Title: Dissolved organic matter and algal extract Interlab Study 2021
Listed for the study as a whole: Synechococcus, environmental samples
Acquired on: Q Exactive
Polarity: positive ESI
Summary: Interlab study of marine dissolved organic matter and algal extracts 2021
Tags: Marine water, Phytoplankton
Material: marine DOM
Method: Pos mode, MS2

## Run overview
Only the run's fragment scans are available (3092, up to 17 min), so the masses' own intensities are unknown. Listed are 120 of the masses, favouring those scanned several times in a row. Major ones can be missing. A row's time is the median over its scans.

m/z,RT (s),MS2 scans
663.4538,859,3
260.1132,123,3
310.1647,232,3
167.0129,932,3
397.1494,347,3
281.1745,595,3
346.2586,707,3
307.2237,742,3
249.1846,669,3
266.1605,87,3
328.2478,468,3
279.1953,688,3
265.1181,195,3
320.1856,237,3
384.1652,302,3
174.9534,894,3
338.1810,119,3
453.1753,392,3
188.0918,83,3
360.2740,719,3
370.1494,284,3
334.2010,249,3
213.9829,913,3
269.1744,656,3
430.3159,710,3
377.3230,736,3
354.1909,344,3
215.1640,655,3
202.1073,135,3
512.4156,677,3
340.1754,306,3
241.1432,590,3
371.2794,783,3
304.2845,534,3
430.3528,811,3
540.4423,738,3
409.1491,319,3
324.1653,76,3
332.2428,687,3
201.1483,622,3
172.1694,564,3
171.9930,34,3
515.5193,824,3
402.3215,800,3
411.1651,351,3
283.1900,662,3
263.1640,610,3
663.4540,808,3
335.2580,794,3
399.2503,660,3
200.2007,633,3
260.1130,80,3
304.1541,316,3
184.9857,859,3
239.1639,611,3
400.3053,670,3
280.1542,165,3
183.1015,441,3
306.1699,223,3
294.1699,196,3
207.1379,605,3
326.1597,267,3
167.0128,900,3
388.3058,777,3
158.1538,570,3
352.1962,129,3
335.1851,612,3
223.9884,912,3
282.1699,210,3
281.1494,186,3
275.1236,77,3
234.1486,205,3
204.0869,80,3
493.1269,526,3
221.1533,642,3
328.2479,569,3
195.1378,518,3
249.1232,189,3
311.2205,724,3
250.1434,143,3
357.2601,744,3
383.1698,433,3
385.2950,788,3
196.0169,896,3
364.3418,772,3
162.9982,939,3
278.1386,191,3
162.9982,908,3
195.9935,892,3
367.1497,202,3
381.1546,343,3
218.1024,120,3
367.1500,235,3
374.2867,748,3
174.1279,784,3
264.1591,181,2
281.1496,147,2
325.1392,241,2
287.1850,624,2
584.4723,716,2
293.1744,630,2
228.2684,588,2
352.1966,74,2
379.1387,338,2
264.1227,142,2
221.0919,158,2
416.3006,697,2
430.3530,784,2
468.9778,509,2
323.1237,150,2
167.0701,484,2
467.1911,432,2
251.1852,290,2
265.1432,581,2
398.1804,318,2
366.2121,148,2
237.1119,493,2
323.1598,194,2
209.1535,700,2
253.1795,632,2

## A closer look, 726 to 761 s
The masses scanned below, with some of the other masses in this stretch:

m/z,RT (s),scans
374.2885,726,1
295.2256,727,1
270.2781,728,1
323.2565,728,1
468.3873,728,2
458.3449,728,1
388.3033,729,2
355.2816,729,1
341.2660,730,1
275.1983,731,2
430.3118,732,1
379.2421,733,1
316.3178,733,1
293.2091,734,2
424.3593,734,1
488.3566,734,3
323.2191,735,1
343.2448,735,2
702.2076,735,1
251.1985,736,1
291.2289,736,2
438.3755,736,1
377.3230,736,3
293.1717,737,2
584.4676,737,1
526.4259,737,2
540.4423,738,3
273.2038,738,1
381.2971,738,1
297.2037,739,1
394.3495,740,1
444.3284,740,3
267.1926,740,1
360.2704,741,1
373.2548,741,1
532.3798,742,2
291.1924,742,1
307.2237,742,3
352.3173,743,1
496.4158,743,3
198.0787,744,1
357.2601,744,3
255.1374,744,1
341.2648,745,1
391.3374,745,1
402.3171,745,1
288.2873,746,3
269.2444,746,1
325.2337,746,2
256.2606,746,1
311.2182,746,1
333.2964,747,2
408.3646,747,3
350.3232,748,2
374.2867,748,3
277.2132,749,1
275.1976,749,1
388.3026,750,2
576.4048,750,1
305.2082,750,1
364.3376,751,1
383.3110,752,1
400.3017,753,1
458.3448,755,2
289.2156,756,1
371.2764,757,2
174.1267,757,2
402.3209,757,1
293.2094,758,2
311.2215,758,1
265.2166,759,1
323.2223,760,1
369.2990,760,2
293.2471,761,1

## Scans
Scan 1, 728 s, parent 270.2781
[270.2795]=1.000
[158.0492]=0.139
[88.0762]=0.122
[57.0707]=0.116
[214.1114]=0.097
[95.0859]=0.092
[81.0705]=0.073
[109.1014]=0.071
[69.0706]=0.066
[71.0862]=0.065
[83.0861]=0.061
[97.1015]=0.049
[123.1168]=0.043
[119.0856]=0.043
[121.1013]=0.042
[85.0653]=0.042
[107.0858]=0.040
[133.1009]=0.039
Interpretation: Tentative composition C17H36NO+. A better scan would help confirm this. (p = 0.84).
Peak assignments: m/z 57.0707 C4H9+ | m/z 69.0706 C5H9+ | m/z 71.0862 C5H11+ | m/z 81.0705 C6H9+ | m/z 83.0861 C6H11+ | m/z 85.0653 C5H9O+ | m/z 88.0762 C4H10NO+ | m/z 95.0859 C7H11+ | m/z 97.1015 C7H13+ | m/z 107.0858 C8H11+ | m/z 109.1014 C8H13+ | m/z 123.1168 C9H15+ | m/z 270.2795 C17H36NO+ precursor

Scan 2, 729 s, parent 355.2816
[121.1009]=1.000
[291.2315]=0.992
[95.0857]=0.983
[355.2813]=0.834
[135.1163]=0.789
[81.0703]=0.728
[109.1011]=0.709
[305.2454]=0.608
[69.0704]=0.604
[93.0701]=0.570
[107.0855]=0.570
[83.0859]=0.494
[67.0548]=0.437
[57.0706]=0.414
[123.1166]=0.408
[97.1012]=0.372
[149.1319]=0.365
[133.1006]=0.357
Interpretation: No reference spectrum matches. No confident formula. Small ions: 109.1011 C8H13+, 107.0855 C8H11+, 97.1012 C7H13+, 95.0857 C7H11+, 93.0701 C7H9+, 83.0859 C6H11+, 81.0703 C6H9+, 69.0704 C5H9+, 67.0548 C5H7+, 57.0706 C4H9+.

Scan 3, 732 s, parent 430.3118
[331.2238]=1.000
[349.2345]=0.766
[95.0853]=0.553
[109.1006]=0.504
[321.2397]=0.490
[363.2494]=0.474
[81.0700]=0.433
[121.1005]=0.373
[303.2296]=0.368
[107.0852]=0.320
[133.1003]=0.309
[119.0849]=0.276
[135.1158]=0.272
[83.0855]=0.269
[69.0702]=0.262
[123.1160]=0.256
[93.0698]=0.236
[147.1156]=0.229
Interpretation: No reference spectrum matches. No confident formula. Small ions: 95.0853 C7H11+, 93.0698 C7H9+, 83.0855 C6H11+, 81.0700 C6H9+, 69.0702 C5H9+.

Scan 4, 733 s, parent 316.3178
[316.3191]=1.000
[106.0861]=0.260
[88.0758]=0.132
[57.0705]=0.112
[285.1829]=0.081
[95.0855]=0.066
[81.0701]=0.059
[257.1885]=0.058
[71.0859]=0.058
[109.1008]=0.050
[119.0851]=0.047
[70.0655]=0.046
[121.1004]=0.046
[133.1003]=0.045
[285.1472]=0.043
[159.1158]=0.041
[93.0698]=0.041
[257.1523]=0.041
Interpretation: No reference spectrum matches. No confident formula. Small ions: 106.0861 C4H12NO2+, 95.0855 C7H11+, 93.0698 C7H9+, 88.0758 C4H10NO+, 81.0701 C6H9+, 71.0859 C5H11+, 70.0655 C4H8N+, 57.0705 C4H9+. Possible markers: 70.0655 (proline immonium).

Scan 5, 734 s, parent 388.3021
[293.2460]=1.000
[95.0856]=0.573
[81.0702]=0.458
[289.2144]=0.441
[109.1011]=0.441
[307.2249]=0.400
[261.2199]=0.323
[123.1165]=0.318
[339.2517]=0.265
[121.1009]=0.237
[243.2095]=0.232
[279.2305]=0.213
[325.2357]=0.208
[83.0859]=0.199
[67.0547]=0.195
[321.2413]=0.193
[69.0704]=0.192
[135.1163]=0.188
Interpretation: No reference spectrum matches. No confident formula. Small ions: 109.1011 C8H13+, 95.0856 C7H11+, 83.0859 C6H11+, 81.0702 C6H9+, 69.0704 C5H9+, 67.0547 C5H7+.

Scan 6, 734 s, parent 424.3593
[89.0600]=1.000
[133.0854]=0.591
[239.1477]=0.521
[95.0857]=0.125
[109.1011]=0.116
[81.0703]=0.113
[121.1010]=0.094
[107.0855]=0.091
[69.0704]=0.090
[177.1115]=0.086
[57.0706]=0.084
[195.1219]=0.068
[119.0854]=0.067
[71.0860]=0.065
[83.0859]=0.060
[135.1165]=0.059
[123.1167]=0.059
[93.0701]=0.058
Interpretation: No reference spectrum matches. No confident formula. Small ions: 109.1011 C8H13+, 107.0855 C8H11+, 95.0857 C7H11+, 93.0701 C7H9+, 89.0600 C4H9O2+, 83.0859 C6H11+, 81.0703 C6H9+, 71.0860 C5H11+, 69.0704 C5H9+, 57.0706 C4H9+. Possible markers: 89.0600 (polyethylene glycol unit).

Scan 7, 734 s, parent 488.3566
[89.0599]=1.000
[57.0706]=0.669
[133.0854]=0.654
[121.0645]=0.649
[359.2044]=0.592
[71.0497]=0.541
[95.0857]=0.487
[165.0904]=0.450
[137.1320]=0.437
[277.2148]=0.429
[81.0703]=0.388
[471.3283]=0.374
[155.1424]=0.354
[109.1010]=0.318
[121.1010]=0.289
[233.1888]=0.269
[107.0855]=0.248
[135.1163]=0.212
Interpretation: Likely CC(C)(C)CC(C)(C)c1ccc(OCCOCCOCCOCCOCCOCCO)cc1 (C26H46O7, [M+NH4]+). (p = 0.73). Class: Benzene and substituted derivatives. A better scan would help confirm this.
Candidates for C26H46O7 [M+NH4]+, with the chance of each: CC(C)(C)CC(C)(C)c1ccc(OCCOCCOCCOCCOCCOCCO)cc1, p=0.73 | none of these, p=0.27
Peak assignments: m/z 57.0706 C4H9+ from *C(C)(C)C | m/z 71.0497 C4H7O+ | m/z 81.0703 C6H9+ | m/z 95.0857 C7H11+ | m/z 107.0855 C8H11+ | m/z 109.1010 C8H13+ | m/z 121.0645 C8H9O+

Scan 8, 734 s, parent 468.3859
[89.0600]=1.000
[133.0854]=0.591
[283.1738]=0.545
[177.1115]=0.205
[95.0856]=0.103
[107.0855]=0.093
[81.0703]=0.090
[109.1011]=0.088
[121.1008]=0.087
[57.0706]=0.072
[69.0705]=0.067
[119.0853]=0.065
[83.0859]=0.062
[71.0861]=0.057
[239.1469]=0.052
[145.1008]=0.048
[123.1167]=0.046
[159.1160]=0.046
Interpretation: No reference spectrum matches. No confident formula. Small ions: 109.1011 C8H13+, 107.0855 C8H11+, 95.0856 C7H11+, 89.0600 C4H9O2+, 83.0859 C6H11+, 81.0703 C6H9+, 71.0861 C5H11+, 69.0705 C5H9+, 57.0706 C4H9+. Possible markers: 89.0600 (polyethylene glycol unit).

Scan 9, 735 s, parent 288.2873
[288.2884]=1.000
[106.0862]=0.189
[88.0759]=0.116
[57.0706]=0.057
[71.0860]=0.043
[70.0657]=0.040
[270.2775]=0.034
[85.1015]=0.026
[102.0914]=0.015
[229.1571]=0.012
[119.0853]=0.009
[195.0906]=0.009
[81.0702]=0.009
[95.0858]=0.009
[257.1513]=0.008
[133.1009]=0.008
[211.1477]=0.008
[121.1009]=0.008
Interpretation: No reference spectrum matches. No confident formula. Neutral losses: H2O to 270.2775. Small ions: 88.0759 C4H10NO+, 85.1015 C6H13+, 71.0860 C5H11+, 70.0657 C4H8N+, 57.0706 C4H9+. Possible markers: 70.0657 (proline immonium).

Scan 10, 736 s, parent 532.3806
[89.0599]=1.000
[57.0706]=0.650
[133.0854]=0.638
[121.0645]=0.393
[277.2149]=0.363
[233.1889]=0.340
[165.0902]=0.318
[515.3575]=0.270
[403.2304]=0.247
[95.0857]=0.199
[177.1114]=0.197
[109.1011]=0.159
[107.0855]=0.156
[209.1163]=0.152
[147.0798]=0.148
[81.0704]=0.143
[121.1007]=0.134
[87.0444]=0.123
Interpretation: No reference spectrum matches. No confident formula. Neutral losses: NH3 to 515.3575. Small ions: 109.1011 C8H13+, 107.0855 C8H11+, 95.0857 C7H11+, 89.0599 C4H9O2+, 87.0444 C4H7O2+, 81.0704 C6H9+, 57.0706 C4H9+. Possible markers: 89.0599 (polyethylene glycol unit).

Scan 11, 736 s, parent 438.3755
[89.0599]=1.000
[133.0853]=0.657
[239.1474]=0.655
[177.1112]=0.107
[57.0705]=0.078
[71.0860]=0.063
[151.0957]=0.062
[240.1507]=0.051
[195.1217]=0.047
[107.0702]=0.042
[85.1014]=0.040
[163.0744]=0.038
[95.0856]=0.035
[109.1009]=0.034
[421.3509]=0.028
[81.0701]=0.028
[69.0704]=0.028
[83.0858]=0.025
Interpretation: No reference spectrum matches. No confident formula. Small ions: 89.0599 C4H9O2+, 71.0860 C5H11+, 57.0705 C4H9+. Possible markers: 89.0599 (polyethylene glycol unit).

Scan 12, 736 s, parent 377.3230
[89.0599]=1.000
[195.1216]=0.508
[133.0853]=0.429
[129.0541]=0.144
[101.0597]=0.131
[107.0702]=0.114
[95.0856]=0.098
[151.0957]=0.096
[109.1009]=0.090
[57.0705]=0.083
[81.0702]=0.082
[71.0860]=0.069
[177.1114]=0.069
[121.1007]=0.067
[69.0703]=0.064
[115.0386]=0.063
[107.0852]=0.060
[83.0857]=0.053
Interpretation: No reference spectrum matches. No confident formula. Small ions: 107.0702 C4H11O3+, 95.0856 C7H11+, 89.0599 C4H9O2+, 83.0857 C6H11+, 81.0702 C6H9+, 71.0860 C5H11+, 69.0703 C5H9+, 57.0705 C4H9+. Possible markers: 89.0599 (polyethylene glycol unit).

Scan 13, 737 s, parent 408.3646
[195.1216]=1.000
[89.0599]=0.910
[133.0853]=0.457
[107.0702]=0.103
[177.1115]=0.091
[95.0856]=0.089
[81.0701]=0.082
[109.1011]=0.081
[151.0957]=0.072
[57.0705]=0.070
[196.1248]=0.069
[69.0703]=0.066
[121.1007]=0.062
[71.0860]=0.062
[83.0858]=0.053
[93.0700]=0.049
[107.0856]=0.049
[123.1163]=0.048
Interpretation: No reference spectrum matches. No confident formula. Small ions: 109.1011 C8H13+, 107.0702 C4H11O3+, 95.0856 C7H11+, 89.0599 C4H9O2+, 83.0858 C6H11+, 81.0701 C6H9+, 71.0860 C5H11+, 69.0703 C5H9+, 57.0705 C4H9+. Possible markers: 89.0599 (polyethylene glycol unit).

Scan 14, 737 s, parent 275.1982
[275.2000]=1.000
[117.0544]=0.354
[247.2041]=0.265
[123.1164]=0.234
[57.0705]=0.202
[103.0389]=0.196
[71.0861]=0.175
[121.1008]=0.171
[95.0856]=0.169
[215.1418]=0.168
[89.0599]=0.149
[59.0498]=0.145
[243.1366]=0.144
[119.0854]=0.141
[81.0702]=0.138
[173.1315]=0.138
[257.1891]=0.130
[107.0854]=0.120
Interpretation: Ion C16H28NaO2+, likely [M+Na]+ of C16H28O2; structure open. A better scan would help confirm this. (p = 0.76).
Peak assignments: m/z 57.0705 C4H9+ | m/z 59.0498 C3H7O+ | m/z 71.0861 C5H11+ | m/z 81.0702 C6H9+ | m/z 95.0856 C7H11+ | m/z 107.0854 C8H11+ | m/z 119.0854 C9H11+ | m/z 215.1418 C13H20NaO+ (loss of C3H8O) | m/z 247.2041 C15H28NaO+ (loss of CO) | m/z 257.1891 C16H26NaO+ (loss of H2O) | m/z 275.2000 C16H28NaO2+ precursor

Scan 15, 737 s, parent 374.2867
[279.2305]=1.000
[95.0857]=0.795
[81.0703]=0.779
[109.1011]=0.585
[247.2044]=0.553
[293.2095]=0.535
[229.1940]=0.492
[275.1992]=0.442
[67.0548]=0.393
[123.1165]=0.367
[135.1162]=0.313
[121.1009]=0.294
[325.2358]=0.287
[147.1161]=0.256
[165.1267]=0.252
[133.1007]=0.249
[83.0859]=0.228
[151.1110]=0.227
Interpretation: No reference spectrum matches. No confident formula. Small ions: 109.1011 C8H13+, 95.0857 C7H11+, 83.0859 C6H11+, 81.0703 C6H9+, 67.0548 C5H7+.

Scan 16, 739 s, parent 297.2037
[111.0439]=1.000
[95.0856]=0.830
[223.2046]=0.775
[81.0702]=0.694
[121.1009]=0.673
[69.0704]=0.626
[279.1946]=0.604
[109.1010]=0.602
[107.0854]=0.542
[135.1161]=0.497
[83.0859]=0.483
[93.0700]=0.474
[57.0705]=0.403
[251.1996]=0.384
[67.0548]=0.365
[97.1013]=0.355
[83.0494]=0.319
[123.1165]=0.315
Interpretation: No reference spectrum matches. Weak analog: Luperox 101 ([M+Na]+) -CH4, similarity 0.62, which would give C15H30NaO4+. Ranked ion formulas (unconfirmed): C15H30NaO4+ 0.16. Neutral losses: H2O to 279.1946, CH2O2 to 251.1996, C2H2O3 to 223.2046. Small ions: 97.1013 C7H13+, 95.0856 C7H11+, 93.0700 C7H9+, 83.0859 C6H11+, 83.0494 C5H7O+, 81.0702 C6H9+, 69.0704 C5H9+, 67.0548 C5H7+, 57.0705 C4H9+.

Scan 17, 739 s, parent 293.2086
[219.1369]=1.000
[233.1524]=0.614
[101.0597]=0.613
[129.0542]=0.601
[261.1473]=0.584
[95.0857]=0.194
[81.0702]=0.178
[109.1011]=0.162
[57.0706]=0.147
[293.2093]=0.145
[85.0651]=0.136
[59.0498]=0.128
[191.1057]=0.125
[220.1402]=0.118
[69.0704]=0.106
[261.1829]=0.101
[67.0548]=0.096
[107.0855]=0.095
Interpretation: Tentative composition C16H30NaO3+. This ion alone may not settle the call. (p = 0.71).
Peak assignments: m/z 57.0706 C4H9+ | m/z 59.0498 C3H7O+ | m/z 67.0548 C5H7+ | m/z 69.0704 C5H9+ | m/z 81.0702 C6H9+ | m/z 85.0651 C5H9O+ | m/z 95.0857 C7H11+ | m/z 101.0597 C5H9O2+ | m/z 107.0855 C8H11+ | m/z 109.1011 C8H13+ | m/z 191.1057 C10H16NaO2+ | m/z 219.1369 C12H20NaO2+ (loss of C4H10O) | m/z 233.1524 C13H22NaO2+ (loss of C3H8O) | m/z 261.1829 C15H26NaO2+ (loss of CH4O) | m/z 293.2093 C16H30NaO3+ precursor

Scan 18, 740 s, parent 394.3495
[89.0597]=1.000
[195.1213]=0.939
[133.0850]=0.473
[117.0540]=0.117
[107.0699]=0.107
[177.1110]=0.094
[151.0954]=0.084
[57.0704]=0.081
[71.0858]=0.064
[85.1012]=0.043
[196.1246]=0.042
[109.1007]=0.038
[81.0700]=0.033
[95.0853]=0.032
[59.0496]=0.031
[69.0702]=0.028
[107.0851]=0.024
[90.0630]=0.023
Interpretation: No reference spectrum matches. No confident formula. Small ions: 89.0597 C4H9O2+, 71.0858 C5H11+, 57.0704 C4H9+. Possible markers: 89.0597 (polyethylene glycol unit).

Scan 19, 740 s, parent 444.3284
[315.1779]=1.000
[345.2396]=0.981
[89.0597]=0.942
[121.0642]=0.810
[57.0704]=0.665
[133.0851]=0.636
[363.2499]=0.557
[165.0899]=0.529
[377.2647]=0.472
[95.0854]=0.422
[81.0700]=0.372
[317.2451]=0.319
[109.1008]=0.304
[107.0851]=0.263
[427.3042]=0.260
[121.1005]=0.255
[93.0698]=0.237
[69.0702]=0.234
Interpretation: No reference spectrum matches. No confident formula. Neutral losses: NH3 to 427.3042. Small ions: 95.0854 C7H11+, 93.0698 C7H9+, 89.0597 C4H9O2+, 81.0700 C6H9+, 69.0702 C5H9+, 57.0704 C4H9+. Possible markers: 89.0597 (polyethylene glycol unit).

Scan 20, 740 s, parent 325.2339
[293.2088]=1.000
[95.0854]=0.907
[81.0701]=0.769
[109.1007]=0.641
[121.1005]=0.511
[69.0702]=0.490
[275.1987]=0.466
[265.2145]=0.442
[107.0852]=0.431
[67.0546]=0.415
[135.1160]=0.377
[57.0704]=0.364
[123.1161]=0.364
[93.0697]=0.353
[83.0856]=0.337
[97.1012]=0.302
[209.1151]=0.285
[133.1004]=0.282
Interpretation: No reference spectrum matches. No confident formula. Neutral losses: CH4O to 293.2088, C2H4O2 to 265.2145. Small ions: 97.1012 C7H13+, 95.0854 C7H11+, 93.0697 C7H9+, 83.0856 C6H11+, 81.0701 C6H9+, 69.0702 C5H9+, 67.0546 C5H7+, 57.0704 C4H9+.

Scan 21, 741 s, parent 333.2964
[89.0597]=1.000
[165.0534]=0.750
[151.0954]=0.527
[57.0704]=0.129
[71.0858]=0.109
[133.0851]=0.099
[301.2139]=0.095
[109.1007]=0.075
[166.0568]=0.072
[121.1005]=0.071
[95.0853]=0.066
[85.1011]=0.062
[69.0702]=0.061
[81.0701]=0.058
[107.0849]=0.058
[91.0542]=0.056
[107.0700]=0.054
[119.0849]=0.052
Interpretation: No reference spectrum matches. No confident formula. Small ions: 95.0853 C7H11+, 91.0542 C7H7+, 89.0597 C4H9O2+, 85.1011 C6H13+, 81.0701 C6H9+, 71.0858 C5H11+, 69.0702 C5H9+, 57.0704 C4H9+. Possible markers: 89.0597 (polyethylene glycol unit).

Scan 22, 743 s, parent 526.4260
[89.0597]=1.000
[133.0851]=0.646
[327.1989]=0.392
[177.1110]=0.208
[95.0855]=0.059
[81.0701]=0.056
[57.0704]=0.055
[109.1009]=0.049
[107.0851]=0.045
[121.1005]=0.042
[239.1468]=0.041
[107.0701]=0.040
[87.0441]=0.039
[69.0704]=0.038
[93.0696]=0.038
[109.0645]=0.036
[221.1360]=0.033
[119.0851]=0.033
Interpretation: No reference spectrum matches. No confident formula. Small ions: 95.0855 C7H11+, 89.0597 C4H9O2+, 81.0701 C6H9+, 57.0704 C4H9+. Possible markers: 89.0597 (polyethylene glycol unit).

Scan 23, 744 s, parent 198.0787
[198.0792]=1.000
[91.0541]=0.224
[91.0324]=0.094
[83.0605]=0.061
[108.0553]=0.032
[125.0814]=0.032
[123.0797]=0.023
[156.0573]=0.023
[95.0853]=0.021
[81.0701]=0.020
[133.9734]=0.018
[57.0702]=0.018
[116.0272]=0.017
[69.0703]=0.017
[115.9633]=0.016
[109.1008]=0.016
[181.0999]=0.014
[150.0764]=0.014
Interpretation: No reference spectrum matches. No confident formula. Small ions: 91.0541 C7H7+, 83.0605 C4H7N2+, 81.0701 C6H9+, 69.0703 C5H9+, 57.0702 C4H9+. Possible markers: 91.0541 (benzyl or tropylium).

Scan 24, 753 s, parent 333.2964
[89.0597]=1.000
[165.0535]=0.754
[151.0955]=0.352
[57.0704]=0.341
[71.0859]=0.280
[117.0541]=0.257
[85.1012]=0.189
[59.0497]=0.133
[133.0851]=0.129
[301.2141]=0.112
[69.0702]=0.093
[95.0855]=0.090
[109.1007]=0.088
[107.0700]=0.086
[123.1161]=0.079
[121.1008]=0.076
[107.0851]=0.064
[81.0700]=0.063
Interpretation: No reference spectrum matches. No confident formula. Small ions: 95.0855 C7H11+, 89.0597 C4H9O2+, 85.1012 C6H13+, 81.0700 C6H9+, 71.0859 C5H11+, 69.0702 C5H9+, 59.0497 C3H7O+, 57.0704 C4H9+. Possible markers: 89.0597 (polyethylene glycol unit).

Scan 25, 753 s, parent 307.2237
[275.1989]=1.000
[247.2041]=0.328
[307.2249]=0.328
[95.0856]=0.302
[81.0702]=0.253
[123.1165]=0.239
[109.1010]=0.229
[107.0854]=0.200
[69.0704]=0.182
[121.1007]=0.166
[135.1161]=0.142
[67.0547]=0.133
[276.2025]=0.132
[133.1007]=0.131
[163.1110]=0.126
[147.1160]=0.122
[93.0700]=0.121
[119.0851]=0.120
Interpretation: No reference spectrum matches. No confident formula. Neutral losses: CH4O to 275.1989, C2H4O2 to 247.2041. Small ions: 109.1010 C8H13+, 107.0854 C8H11+, 95.0856 C7H11+, 93.0700 C7H9+, 81.0702 C6H9+, 69.0704 C5H9+, 67.0547 C5H7+.

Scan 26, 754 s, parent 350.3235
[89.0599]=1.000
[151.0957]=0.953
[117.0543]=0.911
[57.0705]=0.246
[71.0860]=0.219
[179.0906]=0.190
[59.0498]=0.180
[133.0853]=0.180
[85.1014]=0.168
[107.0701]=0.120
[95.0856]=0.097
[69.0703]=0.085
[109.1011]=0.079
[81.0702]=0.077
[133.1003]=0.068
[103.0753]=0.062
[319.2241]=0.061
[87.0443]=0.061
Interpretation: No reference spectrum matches. No confident formula. Small ions: 109.1011 C8H13+, 107.0701 C4H11O3+, 95.0856 C7H11+, 89.0599 C4H9O2+, 87.0443 C4H7O2+, 85.1014 C6H13+, 81.0702 C6H9+, 71.0860 C5H11+, 69.0703 C5H9+, 59.0498 C3H7O+, 57.0705 C4H9+. Possible markers: 89.0599 (polyethylene glycol unit).

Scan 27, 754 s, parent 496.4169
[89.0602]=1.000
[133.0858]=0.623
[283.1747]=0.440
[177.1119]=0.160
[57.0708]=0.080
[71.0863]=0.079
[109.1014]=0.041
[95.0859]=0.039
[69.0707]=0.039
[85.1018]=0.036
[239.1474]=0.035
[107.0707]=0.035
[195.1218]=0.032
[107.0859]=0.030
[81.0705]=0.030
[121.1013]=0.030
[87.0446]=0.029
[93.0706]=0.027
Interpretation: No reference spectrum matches. No confident formula. Small ions: 89.0602 C4H9O2+, 71.0863 C5H11+, 57.0708 C4H9+. Possible markers: 89.0602 (polyethylene glycol unit).

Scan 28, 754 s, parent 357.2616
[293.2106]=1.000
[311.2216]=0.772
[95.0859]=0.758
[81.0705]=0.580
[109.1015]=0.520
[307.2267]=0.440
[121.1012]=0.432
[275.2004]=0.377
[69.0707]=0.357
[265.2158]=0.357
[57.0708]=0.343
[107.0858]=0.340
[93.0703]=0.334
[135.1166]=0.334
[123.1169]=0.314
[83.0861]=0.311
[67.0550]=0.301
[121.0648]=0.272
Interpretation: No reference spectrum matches. No confident formula. Neutral losses: C2H6O to 311.2216. Small ions: 123.1169 C9H15+, 109.1015 C8H13+, 107.0858 C8H11+, 95.0859 C7H11+, 93.0703 C7H9+, 83.0861 C6H11+, 81.0705 C6H9+, 69.0707 C5H9+, 67.0550 C5H7+, 57.0708 C4H9+.

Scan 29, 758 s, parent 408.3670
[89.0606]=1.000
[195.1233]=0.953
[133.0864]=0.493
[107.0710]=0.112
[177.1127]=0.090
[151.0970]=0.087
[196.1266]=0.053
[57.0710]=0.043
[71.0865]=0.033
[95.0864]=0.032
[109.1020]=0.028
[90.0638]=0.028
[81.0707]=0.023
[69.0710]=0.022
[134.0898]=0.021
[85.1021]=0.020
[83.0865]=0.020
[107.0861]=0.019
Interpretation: Tentatively 2-[2-[2-(2-tetradecoxyethoxy)ethoxy]ethoxy]ethanol, CCCCCCCCCCCCCCOCCOCCOCCOCCO or a related isomer (C22H46O5, [M+NH4]+). (p = 0.63). Class: Organooxygen compounds.
Peak assignments: m/z 57.0710 C4H9+ | m/z 107.0710 C4H11O3+ | m/z 151.0970 C6H15O4+ | m/z 195.1233 C8H19O5+

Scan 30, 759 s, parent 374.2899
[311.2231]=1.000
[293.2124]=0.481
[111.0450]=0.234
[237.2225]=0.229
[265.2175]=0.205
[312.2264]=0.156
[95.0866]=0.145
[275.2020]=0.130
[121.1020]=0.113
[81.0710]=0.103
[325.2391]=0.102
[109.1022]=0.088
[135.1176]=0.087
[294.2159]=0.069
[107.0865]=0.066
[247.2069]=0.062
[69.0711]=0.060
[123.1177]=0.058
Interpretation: Ion C20H40NO5+, likely [M+NH4]+ of C20H36O5; structure open. (p = 0.99).
Peak assignments: m/z 69.0711 C5H9+ | m/z 81.0710 C6H9+ | m/z 95.0866 C7H11+ | m/z 107.0865 C8H11+ | m/z 109.1022 C8H13+ | m/z 111.0450 C6H7O2+ | m/z 123.1177 C9H15+ | m/z 135.1176 C10H15+ | m/z 237.2225 C16H29O+ | m/z 247.2069 C17H27O+ | m/z 265.2175 C17H29O2+ | m/z 275.2020 C18H27O2+ | m/z 293.2124 C18H29O3+ | m/z 311.2231 C18H31O4+ | m/z 325.2391 C19H33O4+

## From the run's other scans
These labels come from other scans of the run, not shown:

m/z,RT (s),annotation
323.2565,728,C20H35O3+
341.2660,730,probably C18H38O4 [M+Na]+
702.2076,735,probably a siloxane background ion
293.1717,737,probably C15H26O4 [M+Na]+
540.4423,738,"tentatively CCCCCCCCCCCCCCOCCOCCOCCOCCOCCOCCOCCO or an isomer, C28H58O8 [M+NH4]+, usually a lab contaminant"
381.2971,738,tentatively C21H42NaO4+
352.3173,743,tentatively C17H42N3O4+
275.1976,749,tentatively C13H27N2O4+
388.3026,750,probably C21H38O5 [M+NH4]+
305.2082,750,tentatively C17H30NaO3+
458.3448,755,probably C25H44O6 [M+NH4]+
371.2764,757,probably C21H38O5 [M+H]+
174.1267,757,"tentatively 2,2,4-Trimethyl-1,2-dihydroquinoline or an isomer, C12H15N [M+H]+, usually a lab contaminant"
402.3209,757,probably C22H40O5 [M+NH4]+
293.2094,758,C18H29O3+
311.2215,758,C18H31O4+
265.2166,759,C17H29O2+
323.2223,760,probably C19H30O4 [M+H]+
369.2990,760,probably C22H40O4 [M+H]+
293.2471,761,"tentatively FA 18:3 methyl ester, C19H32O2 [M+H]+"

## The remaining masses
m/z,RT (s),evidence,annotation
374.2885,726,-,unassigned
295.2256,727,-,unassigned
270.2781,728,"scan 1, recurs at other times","tentatively C17H36NO+ (perhaps background, or a peak's tail)"
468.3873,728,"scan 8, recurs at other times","unassigned (perhaps background, or a peak's tail)"
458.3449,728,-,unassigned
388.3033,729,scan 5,unassigned
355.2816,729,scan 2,unassigned
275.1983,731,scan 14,probably C16H28O2 [M+Na]+
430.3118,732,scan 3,unassigned
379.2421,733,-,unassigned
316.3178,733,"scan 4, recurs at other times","unassigned (perhaps background, or a peak's tail)"
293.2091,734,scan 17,tentatively C16H30NaO3+
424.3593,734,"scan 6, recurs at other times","unassigned (perhaps background, or a peak's tail)"
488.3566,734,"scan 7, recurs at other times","likely CC(C)(C)CC(C)(C)c1ccc(OCCOCCOCCOCCOCCOCCO)cc1, C26H46O7 [M+NH4]+, usually a lab contaminant (perhaps background, or a peak's tail)"
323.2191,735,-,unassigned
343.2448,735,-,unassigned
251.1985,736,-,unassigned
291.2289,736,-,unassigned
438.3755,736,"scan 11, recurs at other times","unassigned (perhaps background, or a peak's tail)"
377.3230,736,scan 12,unassigned
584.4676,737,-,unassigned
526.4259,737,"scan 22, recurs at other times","unassigned (perhaps background, or a peak's tail)"
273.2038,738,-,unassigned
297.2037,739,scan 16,unassigned
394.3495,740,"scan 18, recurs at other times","unassigned (perhaps background, or a peak's tail)"
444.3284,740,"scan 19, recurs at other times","unassigned (perhaps background, or a peak's tail)"
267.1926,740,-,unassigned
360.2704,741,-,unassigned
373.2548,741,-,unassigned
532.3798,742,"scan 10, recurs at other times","unassigned (perhaps background, or a peak's tail)"
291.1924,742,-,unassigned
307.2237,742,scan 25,unassigned
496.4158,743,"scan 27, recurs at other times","unassigned (perhaps background, or a peak's tail)"
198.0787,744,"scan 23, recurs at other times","unassigned (perhaps background, or a peak's tail)"
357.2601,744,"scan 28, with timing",probably [M+H]+ of the molecule that gives 374.2867 (C20H36O5)
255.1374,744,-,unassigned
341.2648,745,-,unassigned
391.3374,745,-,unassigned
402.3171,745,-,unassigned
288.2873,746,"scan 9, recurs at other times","unassigned (perhaps background, or a peak's tail)"
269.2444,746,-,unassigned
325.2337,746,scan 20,unassigned
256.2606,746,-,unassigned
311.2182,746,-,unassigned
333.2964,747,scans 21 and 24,unassigned
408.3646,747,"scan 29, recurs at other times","tentatively 2-[2-[2-(2-tetradecoxyethoxy)ethoxy]ethoxy]ethanol or an isomer, C22H46O5 [M+NH4]+, usually a lab contaminant (perhaps background, or a peak's tail)"
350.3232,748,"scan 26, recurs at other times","unassigned (perhaps background, or a peak's tail)"
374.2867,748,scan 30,probably C20H36O5 [M+NH4]+
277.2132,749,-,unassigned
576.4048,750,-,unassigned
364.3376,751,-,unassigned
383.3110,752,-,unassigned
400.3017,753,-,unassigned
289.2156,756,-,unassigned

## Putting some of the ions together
- At 748 s, 2 masses probably come from one molecule, C20H36O5: 374.2867 [M+NH4]+ and 357.2601 [M+H]+.